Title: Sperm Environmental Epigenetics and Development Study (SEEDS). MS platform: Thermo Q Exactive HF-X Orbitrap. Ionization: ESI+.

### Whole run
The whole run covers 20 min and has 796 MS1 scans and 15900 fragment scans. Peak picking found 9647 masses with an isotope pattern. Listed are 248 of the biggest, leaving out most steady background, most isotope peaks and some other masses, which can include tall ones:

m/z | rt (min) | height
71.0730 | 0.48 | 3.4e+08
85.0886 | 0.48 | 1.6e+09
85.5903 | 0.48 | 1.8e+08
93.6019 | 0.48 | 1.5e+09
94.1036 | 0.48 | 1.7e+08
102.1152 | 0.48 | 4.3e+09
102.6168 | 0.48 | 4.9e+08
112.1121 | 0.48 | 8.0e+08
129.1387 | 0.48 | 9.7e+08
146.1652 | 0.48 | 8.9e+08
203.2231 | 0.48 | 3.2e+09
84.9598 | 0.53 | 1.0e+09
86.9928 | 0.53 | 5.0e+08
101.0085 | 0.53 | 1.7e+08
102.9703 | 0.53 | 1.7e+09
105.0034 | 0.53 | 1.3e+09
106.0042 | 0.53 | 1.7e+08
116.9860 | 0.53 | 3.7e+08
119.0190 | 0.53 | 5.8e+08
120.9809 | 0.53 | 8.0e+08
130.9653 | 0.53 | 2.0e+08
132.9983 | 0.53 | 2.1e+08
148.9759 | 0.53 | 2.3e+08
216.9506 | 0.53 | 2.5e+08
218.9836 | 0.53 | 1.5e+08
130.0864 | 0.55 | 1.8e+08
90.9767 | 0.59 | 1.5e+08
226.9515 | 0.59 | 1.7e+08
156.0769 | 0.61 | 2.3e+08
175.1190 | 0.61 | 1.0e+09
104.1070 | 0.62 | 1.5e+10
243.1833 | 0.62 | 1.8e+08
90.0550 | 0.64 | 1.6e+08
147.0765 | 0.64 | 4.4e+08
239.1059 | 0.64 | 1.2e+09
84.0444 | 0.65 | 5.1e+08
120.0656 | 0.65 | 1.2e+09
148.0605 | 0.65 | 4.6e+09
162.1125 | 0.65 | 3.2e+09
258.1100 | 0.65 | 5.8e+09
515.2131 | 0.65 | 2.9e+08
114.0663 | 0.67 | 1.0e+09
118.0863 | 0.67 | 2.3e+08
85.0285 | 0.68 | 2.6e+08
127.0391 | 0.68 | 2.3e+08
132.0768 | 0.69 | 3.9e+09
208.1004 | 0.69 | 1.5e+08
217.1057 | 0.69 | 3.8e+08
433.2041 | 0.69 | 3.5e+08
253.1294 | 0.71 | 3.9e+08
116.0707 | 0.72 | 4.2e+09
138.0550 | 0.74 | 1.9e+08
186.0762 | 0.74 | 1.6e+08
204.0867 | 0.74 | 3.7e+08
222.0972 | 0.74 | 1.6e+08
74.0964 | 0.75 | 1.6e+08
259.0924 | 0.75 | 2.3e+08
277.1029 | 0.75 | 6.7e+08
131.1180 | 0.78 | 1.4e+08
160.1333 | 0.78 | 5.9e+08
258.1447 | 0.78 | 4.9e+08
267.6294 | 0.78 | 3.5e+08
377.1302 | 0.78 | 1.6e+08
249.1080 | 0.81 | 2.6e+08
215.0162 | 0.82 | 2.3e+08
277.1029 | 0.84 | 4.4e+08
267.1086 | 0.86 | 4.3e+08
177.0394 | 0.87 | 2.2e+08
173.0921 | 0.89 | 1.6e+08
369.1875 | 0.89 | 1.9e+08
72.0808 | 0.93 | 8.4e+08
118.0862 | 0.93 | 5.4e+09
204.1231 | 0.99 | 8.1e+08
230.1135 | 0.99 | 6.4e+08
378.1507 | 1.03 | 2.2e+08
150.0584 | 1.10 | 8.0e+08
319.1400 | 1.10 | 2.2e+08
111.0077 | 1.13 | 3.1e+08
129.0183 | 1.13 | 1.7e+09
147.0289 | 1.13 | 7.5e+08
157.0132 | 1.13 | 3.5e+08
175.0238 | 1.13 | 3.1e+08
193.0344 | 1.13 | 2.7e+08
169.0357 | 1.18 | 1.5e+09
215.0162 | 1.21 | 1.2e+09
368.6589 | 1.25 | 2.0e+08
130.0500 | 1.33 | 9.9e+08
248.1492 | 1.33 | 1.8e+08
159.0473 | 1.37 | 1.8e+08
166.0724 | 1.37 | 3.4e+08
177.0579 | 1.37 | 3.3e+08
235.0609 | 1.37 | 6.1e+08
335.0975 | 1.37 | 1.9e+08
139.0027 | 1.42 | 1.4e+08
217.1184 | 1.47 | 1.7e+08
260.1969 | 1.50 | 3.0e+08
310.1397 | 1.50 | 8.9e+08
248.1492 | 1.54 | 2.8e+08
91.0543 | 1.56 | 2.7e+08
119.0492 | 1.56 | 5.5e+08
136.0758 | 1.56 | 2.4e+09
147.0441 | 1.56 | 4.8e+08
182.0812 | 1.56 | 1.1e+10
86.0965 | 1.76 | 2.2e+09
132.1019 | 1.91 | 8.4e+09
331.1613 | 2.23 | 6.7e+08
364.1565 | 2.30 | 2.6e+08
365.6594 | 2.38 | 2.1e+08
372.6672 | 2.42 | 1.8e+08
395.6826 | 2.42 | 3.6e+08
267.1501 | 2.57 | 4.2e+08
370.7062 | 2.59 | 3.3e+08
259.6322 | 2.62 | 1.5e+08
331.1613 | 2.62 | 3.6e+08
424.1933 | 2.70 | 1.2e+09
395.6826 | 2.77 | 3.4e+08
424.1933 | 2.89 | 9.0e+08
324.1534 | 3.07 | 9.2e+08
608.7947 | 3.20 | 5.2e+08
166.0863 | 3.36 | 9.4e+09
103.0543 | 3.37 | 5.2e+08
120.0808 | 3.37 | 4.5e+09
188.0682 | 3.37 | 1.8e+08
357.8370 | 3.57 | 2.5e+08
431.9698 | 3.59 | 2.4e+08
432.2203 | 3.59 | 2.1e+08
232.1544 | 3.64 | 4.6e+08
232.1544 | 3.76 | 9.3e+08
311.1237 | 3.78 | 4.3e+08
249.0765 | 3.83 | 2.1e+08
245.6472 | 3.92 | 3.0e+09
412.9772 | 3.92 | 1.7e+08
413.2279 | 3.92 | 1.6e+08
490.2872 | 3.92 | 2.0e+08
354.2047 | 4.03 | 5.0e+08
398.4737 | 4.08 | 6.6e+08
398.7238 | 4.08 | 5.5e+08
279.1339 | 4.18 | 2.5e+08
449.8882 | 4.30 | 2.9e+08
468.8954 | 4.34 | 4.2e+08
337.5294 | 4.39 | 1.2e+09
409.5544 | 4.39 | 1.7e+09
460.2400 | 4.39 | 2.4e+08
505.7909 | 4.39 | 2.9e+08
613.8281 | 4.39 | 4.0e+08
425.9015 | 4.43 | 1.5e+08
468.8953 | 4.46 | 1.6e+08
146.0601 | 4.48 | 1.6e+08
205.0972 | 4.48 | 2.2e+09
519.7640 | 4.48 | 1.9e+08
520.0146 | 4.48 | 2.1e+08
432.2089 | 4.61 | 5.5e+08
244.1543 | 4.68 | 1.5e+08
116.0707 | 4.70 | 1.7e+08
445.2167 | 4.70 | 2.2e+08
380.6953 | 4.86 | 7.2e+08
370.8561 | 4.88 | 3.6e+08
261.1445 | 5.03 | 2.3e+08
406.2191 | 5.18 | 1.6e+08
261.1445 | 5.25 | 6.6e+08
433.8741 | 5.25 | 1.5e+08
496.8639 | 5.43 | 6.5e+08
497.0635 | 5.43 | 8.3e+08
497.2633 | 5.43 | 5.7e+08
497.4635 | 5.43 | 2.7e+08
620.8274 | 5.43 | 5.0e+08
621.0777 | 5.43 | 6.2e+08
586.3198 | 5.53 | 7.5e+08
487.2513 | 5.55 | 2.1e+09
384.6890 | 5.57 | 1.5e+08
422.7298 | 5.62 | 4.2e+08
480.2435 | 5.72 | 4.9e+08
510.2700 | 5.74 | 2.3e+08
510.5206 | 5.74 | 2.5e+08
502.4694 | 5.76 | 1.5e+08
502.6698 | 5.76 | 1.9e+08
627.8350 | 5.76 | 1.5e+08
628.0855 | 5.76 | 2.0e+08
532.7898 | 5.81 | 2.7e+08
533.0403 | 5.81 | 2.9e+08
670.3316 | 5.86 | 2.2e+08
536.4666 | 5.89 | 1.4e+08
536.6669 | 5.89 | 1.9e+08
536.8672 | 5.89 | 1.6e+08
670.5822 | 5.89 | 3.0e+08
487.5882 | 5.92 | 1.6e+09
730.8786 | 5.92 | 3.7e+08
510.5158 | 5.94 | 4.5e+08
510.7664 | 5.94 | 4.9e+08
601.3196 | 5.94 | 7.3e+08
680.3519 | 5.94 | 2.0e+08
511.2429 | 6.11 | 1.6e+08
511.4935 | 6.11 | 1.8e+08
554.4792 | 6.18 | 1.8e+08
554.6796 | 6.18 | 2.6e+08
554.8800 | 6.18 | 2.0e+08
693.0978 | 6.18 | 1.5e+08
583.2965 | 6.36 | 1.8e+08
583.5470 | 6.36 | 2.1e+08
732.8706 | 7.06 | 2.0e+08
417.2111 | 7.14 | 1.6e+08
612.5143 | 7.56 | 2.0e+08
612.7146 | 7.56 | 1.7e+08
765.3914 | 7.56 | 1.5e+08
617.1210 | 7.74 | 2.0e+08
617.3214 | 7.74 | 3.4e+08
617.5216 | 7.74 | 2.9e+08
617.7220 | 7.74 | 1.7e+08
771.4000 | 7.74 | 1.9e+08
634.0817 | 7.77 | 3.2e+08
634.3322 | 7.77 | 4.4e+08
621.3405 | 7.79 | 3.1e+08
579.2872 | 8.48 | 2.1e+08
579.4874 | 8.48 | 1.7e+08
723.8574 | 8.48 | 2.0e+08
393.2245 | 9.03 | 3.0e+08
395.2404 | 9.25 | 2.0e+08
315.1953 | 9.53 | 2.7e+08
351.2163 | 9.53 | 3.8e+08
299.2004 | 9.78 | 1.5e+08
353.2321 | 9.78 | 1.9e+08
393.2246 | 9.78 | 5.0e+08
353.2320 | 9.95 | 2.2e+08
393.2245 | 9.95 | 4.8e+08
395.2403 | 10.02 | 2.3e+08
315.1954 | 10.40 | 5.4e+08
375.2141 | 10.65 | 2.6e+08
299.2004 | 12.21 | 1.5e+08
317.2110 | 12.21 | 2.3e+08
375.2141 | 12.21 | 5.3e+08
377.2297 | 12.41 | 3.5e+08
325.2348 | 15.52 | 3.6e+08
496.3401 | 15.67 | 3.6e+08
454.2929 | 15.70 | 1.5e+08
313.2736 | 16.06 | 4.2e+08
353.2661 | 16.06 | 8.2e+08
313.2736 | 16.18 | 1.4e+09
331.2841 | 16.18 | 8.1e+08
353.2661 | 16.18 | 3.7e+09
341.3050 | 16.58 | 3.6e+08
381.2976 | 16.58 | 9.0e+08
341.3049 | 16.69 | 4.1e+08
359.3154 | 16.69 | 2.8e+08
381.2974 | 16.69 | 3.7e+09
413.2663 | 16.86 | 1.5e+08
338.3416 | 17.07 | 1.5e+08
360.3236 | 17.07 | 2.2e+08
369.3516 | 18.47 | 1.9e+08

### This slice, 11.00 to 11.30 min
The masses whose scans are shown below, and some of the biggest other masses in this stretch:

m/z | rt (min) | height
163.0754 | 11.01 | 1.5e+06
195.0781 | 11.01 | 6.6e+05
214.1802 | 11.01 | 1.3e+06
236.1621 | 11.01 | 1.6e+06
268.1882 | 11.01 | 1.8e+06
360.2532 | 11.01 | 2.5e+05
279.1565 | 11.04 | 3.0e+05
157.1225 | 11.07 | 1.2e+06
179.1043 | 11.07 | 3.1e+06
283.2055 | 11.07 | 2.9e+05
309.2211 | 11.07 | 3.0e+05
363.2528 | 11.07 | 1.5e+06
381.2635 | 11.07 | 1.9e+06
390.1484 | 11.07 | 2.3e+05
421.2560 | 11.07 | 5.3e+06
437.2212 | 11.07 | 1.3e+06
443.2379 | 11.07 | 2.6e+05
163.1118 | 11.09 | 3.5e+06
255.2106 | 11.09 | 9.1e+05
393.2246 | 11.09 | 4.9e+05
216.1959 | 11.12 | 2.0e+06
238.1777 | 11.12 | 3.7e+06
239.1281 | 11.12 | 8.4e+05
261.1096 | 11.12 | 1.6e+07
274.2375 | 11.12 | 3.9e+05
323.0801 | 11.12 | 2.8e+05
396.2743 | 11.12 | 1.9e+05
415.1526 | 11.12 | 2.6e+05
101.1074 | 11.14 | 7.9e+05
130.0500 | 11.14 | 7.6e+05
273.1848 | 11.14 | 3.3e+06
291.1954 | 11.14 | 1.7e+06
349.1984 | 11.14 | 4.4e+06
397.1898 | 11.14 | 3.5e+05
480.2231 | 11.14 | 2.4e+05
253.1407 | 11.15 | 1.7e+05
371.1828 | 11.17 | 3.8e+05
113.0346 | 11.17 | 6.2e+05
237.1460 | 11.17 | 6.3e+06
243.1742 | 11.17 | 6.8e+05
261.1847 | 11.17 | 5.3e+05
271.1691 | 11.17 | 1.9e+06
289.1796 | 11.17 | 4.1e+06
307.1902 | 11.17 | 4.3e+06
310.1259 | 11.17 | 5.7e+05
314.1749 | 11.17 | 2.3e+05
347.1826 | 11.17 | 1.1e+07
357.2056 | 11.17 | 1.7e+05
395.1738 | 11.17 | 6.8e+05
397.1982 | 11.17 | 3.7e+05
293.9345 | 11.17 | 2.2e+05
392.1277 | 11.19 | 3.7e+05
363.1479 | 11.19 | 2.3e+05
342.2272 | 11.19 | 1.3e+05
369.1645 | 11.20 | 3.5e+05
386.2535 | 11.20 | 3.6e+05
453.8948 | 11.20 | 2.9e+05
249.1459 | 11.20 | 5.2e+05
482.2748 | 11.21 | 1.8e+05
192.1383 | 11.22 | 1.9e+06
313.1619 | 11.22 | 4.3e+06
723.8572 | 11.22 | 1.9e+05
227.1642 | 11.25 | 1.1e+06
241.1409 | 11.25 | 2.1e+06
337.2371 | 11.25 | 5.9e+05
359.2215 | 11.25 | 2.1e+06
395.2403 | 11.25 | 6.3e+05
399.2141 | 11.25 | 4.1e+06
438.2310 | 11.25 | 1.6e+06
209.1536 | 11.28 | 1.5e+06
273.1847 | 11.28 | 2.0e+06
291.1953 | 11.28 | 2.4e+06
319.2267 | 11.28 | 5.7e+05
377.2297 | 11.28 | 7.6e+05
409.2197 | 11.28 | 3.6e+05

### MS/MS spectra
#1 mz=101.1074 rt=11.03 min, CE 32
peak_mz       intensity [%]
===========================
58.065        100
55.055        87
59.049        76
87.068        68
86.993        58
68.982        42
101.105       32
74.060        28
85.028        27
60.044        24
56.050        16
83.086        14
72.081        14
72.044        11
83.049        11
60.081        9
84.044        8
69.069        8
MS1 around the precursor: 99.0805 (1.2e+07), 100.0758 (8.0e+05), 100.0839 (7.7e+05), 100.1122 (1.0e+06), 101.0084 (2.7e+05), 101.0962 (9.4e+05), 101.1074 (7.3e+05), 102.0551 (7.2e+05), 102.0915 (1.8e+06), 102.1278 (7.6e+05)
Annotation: Composition C5H13N2+; not identified further. Another ion of the same compound would help confirm this. Much of the strong signal is not assigned to this ion. The spectrum may be mixed.

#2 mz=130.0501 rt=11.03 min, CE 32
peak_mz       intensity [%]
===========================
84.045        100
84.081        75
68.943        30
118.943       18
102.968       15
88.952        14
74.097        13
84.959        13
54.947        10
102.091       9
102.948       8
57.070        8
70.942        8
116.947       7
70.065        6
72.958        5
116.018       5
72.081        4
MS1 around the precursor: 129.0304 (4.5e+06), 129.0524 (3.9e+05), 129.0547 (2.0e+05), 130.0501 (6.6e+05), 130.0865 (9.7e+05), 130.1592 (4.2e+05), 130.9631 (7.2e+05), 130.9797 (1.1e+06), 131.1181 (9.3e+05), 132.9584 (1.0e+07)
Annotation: Composition C5H8NO3+; not identified further. The spectrum may be mixed.

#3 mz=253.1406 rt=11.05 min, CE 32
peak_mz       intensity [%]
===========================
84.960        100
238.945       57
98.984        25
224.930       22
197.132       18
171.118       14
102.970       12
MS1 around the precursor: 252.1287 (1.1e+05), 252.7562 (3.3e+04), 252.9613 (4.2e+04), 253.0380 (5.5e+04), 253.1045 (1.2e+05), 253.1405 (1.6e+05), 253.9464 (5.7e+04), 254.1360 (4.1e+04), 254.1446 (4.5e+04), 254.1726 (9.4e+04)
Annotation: Reads as inorganic or metal-containing ion. This scan alone may not settle the call. (p = 0.78) The spectrum may be mixed.

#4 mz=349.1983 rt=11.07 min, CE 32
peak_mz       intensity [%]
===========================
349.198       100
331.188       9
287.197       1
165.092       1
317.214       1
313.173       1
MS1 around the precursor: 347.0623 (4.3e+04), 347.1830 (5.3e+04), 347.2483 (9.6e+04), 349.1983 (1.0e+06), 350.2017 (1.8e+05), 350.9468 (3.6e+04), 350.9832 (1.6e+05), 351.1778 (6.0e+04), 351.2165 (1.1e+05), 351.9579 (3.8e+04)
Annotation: Ion formula probably C18H30NaO5+. (p = 0.88).
Peak assignments:
349.198 C18H30NaO5+ (precursor)
331.188 C18H28NaO4+ (loss of H2O)
165.092 C10H13O2+

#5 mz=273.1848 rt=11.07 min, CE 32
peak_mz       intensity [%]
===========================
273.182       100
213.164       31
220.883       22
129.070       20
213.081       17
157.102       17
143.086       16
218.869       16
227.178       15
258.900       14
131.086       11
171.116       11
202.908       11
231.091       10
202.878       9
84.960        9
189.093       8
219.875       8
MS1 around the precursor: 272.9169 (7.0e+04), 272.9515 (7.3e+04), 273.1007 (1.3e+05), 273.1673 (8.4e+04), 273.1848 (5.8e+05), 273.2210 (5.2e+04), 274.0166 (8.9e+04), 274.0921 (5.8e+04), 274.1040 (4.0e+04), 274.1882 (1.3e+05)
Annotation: Precursor loses CH2O2 to 227.178, C2H4O2 to 213.164. By mass alone: 171.116 C13H15+, 157.102 C12H13+, 143.086 C11H11+, 131.086 C10H11+, 129.070 C10H9+. No formula scored well. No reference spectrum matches.

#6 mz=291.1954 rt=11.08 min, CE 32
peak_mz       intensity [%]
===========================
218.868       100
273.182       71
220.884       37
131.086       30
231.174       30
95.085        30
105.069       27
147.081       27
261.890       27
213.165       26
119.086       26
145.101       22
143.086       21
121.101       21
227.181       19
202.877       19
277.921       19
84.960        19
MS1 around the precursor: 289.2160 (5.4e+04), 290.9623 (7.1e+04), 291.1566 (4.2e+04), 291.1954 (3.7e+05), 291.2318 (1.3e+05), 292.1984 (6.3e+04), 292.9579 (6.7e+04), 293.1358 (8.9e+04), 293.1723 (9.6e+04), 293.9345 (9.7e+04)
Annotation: Precursor loses C2H4O2 to 231.174. By mass alone: 145.101 C11H13+, 143.086 C11H11+, 131.086 C10H11+, 119.086 C9H11+, 105.069 C8H9+, 95.085 C7H11+. No formula scored well. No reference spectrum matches.

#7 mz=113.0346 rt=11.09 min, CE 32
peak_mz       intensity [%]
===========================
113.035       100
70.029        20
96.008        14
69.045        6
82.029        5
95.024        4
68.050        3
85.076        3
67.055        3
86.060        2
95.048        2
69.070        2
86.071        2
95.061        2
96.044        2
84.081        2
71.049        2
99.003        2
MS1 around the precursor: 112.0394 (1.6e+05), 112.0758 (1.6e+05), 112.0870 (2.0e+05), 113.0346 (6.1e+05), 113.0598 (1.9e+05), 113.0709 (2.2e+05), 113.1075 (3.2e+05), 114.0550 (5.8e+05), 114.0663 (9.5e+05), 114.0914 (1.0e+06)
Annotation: Tentatively Uracil, O=c1cc[nH]c(=O)[nH]1 (C4H4N2O2, [M+H]+). (p = 0.64) The spectrum may be mixed.
Peak assignments:
113.035 C4H5N2O2+ (precursor)
96.008 C4H2NO2+ (loss of NH3)
95.024 C4H3N2O+ (loss of H2O)
70.029 C3H4NO+ (loss of HNCO)
69.045 C3H5N2+ (loss of CO2)
Possible structures for C4H4N2O2 [M+H]+ (probability):
0.64 Uracil, O=c1cc[nH]c(=O)[nH]1
0.36 none of these

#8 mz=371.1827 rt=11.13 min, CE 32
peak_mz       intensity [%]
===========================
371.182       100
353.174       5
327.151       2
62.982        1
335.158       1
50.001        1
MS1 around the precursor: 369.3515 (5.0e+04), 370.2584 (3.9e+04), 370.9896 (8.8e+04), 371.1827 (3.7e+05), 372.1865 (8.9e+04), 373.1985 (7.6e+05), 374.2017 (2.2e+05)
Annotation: Composition C20H28NaO5+; not identified further. (p = 0.93).
Peak assignments:
371.182 C20H28NaO5+ (precursor)
353.174 C20H26NaO4+ (loss of H2O)

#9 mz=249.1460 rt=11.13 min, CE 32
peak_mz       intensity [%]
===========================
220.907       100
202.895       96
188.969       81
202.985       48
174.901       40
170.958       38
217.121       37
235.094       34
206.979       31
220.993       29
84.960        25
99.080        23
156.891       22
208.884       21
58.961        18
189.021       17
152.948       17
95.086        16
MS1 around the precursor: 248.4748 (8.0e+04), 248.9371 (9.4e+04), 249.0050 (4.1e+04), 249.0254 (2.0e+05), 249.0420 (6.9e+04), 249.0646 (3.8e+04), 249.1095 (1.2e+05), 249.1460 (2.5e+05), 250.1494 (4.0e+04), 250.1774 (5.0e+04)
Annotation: Reads as inorganic or metal-containing ion. (p = 0.80) The spectrum may be mixed.

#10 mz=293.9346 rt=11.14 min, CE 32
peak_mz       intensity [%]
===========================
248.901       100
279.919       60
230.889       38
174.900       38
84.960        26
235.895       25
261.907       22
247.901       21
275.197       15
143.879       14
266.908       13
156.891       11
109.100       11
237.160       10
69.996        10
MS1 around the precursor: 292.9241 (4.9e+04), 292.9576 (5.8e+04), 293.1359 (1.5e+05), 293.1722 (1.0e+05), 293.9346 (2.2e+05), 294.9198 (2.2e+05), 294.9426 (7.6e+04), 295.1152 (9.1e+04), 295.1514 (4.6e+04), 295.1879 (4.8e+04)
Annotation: Reads as inorganic or metal-containing ion. (p = 0.80)

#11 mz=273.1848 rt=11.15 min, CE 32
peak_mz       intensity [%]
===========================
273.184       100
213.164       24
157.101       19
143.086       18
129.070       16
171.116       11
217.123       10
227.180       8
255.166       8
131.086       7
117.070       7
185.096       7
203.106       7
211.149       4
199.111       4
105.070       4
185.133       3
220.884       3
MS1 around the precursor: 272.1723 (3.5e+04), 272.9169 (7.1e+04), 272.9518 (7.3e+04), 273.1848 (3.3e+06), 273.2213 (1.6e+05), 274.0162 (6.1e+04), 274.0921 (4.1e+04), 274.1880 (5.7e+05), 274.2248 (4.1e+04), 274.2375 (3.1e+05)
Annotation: Composition C18H25O2+; not identified further. Possibly formed in the source. (p = 0.99).
Peak assignments:
273.184 C18H25O2+ (precursor)
227.180 C17H23+ (loss of CH2O2)
217.123 C14H17O2+ (loss of C4H8)
213.164 C16H21+ (loss of C2H4O2)
211.149 C16H19+ (loss of C2H6O2)
203.106 C13H15O2+ (loss of C5H10)
185.133 C14H17+ (loss of C4H8O2)
185.096 C13H13O+ (loss of C5H12O)
171.116 C13H15+
157.101 C12H13+
143.086 C11H11+
131.086 C10H11+
129.070 C10H9+
117.070 C9H9+
105.070 C8H9+

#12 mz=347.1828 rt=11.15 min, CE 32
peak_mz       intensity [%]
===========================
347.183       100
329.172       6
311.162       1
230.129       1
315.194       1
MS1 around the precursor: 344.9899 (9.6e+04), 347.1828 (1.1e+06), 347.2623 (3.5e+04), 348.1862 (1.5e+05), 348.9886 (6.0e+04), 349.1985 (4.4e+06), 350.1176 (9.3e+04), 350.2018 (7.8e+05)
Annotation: Ion formula probably C18H28NaO5+. (p = 0.67). Likely class: Fatty Acyls.
Peak assignments:
347.183 C18H28NaO5+ (precursor)
329.172 C18H26NaO4+ (loss of H2O)
230.129 C13H19NaO2+•
Possible structures for C18H28O5 [M+Na]+ (probability):
0.15 CCC=CCC1C(O)CC(=O)C1C=CC(O)CCCCC(=O)O
0.09 CCC1C(=O)CC(O)C1C=CC(O)CC=CCCCCC(=O)O
0.06 CCC(O)C=CC1C(O)CC(=O)C1CC=CCCCCC(=O)O
0.03 CCCCCC(O)C=CC1=C(CCCCC(=O)O)C(=O)CC1O (in silico)
0.67 none of these

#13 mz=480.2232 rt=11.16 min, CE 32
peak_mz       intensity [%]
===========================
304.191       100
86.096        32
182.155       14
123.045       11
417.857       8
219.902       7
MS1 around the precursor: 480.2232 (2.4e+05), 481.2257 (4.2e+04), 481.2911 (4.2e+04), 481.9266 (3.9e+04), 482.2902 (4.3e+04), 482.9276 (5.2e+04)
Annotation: Likely formula C24H33NO9 ([M+H]+, ion C24H34NO9+). This scan alone may not settle the call. (p = 0.88).
Peak assignments:
304.191 C18H26NO3+
182.155 C11H20NO+
123.045 C7H7O2+
86.096 C5H12N+

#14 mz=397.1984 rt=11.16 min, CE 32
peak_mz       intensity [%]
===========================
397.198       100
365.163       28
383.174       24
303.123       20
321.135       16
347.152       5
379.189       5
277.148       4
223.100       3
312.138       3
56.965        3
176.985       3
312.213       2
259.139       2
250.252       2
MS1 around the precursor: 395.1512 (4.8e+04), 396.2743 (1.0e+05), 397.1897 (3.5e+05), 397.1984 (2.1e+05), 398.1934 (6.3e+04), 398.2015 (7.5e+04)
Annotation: Composition C22H30NaO5+; not identified further. This scan alone may not settle the call. The spectrum may be mixed.

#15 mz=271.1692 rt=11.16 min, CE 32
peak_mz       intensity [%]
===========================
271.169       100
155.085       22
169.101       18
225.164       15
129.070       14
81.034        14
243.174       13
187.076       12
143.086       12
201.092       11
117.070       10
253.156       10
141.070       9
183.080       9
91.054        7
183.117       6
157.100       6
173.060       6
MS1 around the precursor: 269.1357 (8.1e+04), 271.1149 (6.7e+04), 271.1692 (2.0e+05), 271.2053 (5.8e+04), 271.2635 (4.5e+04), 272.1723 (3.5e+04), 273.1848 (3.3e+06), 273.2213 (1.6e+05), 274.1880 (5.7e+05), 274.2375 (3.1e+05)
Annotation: Composition C18H23O2+; not identified further. (p = 0.99).
Peak assignments:
271.169 C18H23O2+ (precursor)
243.174 C17H23O+ (loss of CO)
225.164 C17H21+ (loss of CH2O2)
201.092 C13H13O2+ (loss of C5H10)
187.076 C12H11O2+ (loss of C6H12)
183.117 C14H15+ (loss of C4H8O2)
183.080 C13H11O+ (loss of C5H12O)
173.060 C11H9O2+ (loss of C7H14)
169.101 C13H13+
157.100 C12H13+
155.085 C12H11+
143.086 C11H11+
141.070 C11H9+
129.070 C10H9+
117.070 C9H9+
91.054 C7H7+
81.034 C5H5O+

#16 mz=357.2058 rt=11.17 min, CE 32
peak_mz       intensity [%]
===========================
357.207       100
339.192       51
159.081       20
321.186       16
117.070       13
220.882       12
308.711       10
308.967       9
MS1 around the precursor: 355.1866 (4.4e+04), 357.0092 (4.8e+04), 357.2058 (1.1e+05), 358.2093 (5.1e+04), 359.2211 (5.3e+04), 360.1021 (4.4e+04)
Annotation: Ion formula probably C22H29O4+.

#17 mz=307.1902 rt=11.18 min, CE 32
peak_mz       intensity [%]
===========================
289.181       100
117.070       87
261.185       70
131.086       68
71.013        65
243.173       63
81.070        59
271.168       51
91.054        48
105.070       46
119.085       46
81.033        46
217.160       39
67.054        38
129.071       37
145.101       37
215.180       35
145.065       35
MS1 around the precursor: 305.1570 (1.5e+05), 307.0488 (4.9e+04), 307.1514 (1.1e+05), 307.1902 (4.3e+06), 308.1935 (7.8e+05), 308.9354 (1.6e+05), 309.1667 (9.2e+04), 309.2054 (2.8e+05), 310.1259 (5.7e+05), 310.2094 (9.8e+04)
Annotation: Precursor loses 2 H2O to 271.168, CH2O2 to 261.185, CH2O2 + H2O to 243.173. By mass alone: 145.101 C11H13+, 131.086 C10H11+, 119.085 C9H11+, 117.070 C9H9+, 105.070 C8H9+, 91.054 C7H7+, 81.070 C6H9+, 81.033 C5H5O+, 71.013 C3H3O2+, 67.054 C5H7+. Possible markers: 91.054 (benzyl or tropylium). No formula scored well. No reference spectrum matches.

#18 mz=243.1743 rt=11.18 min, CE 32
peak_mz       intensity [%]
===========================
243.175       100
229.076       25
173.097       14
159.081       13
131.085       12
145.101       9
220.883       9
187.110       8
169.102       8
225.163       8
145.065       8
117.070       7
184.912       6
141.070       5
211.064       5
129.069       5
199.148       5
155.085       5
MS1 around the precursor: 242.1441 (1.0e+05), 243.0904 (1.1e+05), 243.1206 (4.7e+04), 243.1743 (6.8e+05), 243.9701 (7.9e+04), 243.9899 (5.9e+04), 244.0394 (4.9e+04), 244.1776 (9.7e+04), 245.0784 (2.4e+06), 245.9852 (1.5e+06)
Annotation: Composition C17H23O+; not identified further. (p = 1.00).
Peak assignments:
243.175 C17H23O+ (precursor)
199.148 C15H19+ (loss of C2H4O)
173.097 C12H13O+ (loss of C5H10)
169.102 C13H13+ (loss of C4H10O)
159.081 C11H11O+ (loss of C6H12)
155.085 C12H11+ (loss of C5H12O)
145.101 C11H13+ (loss of C6H10O)
145.065 C10H9O+ (loss of C7H14)
141.070 C11H9+
131.085 C10H11+
129.069 C10H9+
117.070 C9H9+

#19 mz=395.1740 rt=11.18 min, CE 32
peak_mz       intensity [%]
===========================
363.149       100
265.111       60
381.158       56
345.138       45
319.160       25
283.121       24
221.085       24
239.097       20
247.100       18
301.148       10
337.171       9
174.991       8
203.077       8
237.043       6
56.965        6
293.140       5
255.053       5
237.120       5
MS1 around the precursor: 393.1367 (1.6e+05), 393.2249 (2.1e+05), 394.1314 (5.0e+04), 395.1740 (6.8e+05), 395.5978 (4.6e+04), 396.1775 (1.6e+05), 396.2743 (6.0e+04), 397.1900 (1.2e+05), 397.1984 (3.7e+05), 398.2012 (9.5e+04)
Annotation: Probably not a sample metabolite as such: calcium adduct ion, CaC16H34NO5Cl+. (p = 0.50)

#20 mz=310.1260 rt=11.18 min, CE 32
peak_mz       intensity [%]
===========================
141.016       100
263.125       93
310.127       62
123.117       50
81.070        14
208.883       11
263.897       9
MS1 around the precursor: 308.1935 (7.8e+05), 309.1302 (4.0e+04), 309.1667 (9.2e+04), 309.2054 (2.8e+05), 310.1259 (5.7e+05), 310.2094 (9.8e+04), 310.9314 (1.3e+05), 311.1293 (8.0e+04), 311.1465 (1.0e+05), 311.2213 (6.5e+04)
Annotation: Ion formula probably C13H21NNaO6+. (p = 0.62).
Peak assignments:
310.127 C13H21NNaO6+ (precursor)
141.016 C4H6NaO4+
123.117 C9H15+
81.070 C6H9+

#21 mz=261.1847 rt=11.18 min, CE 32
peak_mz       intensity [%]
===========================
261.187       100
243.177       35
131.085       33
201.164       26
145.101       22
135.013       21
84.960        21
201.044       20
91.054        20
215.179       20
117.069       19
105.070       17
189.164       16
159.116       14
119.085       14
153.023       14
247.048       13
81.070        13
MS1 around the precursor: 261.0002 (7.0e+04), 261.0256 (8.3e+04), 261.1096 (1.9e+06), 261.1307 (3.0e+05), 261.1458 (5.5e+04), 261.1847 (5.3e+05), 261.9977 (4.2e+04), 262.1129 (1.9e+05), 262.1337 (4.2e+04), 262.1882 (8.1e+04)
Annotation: Composition C17H25O2+; not identified further. (p = 0.99) The spectrum may be mixed.
Peak assignments:
261.187 C17H25O2+ (precursor)
215.179 C16H23+ (loss of CH2O2)
201.164 C15H21+ (loss of C2H4O2)
189.164 C14H21+ (loss of C3H4O2)
159.116 C12H15+
145.101 C11H13+
131.085 C10H11+
119.085 C9H11+
117.069 C9H9+
105.070 C8H9+
91.054 C7H7+
81.070 C6H9+

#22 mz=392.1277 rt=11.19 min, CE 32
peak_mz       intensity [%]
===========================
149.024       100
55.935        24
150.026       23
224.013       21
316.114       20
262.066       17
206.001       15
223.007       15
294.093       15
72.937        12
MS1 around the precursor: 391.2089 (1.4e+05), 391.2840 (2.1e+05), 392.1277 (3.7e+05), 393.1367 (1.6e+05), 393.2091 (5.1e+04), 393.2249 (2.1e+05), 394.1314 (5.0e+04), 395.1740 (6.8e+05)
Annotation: Tentative formulas, best first: C18H22N3O5S+ 0.60. The first would be C18H21N3O5S as [M+H]+. Assuming C18H22N3O5S+: assigned product ions: 224.013 C8H6N3O3S+, 223.007 C10H7O4S+, 149.024 C8H5O3+. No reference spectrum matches.

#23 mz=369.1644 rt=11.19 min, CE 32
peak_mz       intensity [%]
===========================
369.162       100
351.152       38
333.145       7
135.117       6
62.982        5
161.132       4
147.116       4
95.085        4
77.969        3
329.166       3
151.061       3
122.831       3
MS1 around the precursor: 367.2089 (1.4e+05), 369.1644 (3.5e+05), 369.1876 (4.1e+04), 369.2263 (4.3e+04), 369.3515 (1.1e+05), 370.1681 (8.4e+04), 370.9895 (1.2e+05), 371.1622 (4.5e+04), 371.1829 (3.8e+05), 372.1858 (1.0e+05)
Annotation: Precursor loses 2 H2O to 333.145. By mass alone: 161.132 C12H17+, 147.116 C11H15+, 135.117 C10H15+, 95.085 C7H11+. No formula scored well. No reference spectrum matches.

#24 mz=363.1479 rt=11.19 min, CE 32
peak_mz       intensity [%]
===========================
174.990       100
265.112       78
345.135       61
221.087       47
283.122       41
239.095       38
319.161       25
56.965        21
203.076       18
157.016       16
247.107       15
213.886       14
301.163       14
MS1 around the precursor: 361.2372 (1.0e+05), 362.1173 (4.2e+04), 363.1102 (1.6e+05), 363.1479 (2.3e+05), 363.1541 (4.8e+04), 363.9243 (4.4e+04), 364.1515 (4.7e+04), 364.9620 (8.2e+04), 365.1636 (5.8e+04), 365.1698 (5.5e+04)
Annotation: Probably not a sample metabolite as such: calcium adduct ion, CaC15H30NO4Cl+. (p = 0.68)

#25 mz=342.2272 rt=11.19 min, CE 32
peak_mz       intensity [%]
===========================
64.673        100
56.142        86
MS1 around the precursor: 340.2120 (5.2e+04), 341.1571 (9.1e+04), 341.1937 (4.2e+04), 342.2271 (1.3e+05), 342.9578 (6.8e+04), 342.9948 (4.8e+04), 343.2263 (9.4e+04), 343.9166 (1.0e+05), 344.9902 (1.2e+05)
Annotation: Composition C18H32NO5+; not identified further. This scan alone may not settle the call. Much of the strong signal is not assigned to this ion.

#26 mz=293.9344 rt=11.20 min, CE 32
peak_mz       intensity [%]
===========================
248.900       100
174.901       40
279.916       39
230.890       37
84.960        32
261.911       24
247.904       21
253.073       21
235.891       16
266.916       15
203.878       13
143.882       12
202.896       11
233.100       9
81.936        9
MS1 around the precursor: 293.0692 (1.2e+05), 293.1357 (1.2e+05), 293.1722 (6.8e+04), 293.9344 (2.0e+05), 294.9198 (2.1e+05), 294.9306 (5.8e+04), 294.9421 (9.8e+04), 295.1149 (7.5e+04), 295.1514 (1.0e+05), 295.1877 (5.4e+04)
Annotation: Reads as inorganic or metal-containing ion. (p = 0.80)

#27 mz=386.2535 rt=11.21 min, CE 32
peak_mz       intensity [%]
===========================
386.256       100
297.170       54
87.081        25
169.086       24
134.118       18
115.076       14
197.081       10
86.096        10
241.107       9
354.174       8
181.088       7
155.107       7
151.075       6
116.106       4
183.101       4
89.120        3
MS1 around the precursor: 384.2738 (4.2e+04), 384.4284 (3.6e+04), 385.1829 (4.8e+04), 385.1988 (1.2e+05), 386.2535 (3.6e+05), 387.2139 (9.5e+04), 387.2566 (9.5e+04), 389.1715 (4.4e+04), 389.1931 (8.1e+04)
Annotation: Ion formula probably C20H36NO6+. (p = 0.82).
Peak assignments:
386.256 C20H36NO6+ (precursor)
297.170 C16H25O5+ (loss of C4H11NO)
241.107 C12H17O5+
197.081 C10H13O4+
169.086 C9H13O3+
155.107 C9H15O2+
151.075 C9H11O2+
134.118 C6H16NO2+
116.106 C6H14NO+
115.076 C6H11O2+
87.081 C5H11O+
86.096 C5H12N+

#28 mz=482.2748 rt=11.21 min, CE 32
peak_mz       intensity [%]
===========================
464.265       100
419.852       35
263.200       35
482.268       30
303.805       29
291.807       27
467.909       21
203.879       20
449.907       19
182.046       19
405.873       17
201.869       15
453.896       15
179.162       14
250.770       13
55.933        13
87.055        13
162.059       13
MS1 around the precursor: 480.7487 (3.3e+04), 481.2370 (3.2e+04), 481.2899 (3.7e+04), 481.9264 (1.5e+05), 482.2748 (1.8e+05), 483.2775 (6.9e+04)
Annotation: Composition C25H40NO8+; not identified further. This scan alone may not settle the call. Much of the strong signal is not assigned to this ion.

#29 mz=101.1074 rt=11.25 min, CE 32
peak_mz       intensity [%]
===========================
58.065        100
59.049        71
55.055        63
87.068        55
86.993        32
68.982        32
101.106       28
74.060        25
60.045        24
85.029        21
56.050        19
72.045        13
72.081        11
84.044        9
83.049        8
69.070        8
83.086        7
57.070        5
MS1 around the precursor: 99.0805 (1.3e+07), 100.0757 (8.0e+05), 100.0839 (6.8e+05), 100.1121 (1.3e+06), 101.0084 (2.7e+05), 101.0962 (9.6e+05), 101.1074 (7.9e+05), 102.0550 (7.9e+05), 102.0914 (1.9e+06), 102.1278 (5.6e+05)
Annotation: Composition C5H13N2+; not identified further. Another ion of the same compound would help confirm this. Much of the strong signal is not assigned to this ion. The spectrum may be mixed.

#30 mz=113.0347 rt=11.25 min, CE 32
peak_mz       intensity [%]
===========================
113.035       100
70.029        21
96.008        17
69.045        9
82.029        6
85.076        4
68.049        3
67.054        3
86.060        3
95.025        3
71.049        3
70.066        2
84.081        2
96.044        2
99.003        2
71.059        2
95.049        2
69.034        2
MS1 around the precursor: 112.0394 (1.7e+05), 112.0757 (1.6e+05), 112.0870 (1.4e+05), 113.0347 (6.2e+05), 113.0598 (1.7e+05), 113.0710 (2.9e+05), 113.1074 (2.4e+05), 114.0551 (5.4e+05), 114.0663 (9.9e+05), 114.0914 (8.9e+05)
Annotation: Likely formula C4H4N2O2 ([M+H]+, ion C4H5N2O2+). (p = 0.98). Likely class: Diazines.
Peak assignments:
113.035 C4H5N2O2+ (precursor)
96.008 C4H2NO2+ (loss of NH3)
95.025 C4H3N2O+ (loss of H2O)
70.029 C3H4NO+ (loss of HNCO)
69.045 C3H5N2+ (loss of CO2)
Possible structures for C4H4N2O2 [M+H]+ (probability):
0.47 Uracil, O=c1cc[nH]c(=O)[nH]1
0.53 none of these

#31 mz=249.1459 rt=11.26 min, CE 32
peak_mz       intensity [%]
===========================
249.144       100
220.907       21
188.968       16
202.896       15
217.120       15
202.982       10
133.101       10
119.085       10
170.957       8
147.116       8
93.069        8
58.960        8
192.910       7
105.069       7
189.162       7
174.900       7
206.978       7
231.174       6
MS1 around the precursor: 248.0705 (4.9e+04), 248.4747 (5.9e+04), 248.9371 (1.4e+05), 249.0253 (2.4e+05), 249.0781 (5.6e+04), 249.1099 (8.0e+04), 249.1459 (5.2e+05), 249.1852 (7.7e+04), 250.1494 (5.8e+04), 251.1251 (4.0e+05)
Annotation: Precursor loses CH4O to 217.120. No formula scored well. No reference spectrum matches. The spectrum may be mixed.

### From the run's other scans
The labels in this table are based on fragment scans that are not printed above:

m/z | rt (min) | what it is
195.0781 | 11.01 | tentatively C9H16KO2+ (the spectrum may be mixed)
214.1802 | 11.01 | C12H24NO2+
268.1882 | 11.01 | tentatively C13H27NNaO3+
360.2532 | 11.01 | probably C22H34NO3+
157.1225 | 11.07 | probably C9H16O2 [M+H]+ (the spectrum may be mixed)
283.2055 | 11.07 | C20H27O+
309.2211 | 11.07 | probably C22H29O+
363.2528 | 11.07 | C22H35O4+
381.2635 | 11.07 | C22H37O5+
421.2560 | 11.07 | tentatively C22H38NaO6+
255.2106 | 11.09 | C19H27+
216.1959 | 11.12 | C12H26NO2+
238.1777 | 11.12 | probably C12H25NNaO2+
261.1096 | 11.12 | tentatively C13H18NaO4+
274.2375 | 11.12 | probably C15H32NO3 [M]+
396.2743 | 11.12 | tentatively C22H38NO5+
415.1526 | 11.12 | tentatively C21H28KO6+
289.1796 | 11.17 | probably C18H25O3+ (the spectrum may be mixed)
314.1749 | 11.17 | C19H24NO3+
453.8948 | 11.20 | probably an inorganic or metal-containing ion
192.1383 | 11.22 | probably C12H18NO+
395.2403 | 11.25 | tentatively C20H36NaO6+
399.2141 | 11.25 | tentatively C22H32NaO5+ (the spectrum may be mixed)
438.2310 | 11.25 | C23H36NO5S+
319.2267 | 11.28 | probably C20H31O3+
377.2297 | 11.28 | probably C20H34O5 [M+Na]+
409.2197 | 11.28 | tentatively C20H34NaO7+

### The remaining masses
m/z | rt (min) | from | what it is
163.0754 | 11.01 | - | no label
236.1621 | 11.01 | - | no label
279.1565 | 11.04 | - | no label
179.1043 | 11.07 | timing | probably [M+Na]+ of the molecule that gives 157.1225 (C9H16O2)
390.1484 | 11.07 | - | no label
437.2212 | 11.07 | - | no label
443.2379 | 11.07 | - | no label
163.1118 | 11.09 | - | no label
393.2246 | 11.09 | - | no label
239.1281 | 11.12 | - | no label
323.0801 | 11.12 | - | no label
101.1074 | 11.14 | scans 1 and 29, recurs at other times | probably C5H13N2+ (the spectrum may be mixed) (perhaps background, or a peak's tail)
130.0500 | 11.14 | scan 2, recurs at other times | probably C5H8NO3+ (the spectrum may be mixed) (perhaps background, or a peak's tail)
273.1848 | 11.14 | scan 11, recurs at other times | C18H25O2+ (perhaps background, or a peak's tail)
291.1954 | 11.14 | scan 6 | no label
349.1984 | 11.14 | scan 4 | tentatively C18H30NaO5+
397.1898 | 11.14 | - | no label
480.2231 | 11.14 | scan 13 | probably C24H33NO9 [M+H]+
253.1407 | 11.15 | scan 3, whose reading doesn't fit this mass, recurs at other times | no label (perhaps background, or a peak's tail)
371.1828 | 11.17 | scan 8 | C20H28NaO5+
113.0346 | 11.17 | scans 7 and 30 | tentatively Uracil, C4H4N2O2 [M+H]+ (the spectrum may be mixed)
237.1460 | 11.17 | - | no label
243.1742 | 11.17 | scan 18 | C17H23O+
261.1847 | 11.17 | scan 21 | C17H25O2+ (the spectrum may be mixed)
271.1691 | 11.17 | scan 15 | C18H23O2+
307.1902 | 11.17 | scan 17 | no label
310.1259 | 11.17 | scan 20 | tentatively C13H21NNaO6+
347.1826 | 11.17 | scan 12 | tentatively C18H28NaO5+
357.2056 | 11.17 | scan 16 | tentatively C22H29O4+
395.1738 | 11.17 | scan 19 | probably a calcium adduct ion
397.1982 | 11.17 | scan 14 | probably C22H30NaO5+ (the spectrum may be mixed)
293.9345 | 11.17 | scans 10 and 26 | probably an inorganic or metal-containing ion
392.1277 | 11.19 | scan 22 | no label
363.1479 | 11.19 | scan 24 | probably a calcium adduct ion
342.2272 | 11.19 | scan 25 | probably C18H32NO5+ (the spectrum may be mixed)
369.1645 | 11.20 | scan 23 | no label
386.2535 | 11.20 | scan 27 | tentatively C20H36NO6+
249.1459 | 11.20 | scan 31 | no label
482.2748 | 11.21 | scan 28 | probably C25H40NO8+ (the spectrum may be mixed)
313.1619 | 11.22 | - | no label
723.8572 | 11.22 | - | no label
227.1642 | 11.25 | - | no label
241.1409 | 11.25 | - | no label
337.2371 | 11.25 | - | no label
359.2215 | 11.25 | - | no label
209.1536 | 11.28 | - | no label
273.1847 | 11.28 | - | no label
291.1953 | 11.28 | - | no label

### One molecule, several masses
- At 11.07 min, 2 masses probably come from one molecule, C9H16O2: 157.1225 [M+H]+ and 179.1043 [M+Na]+.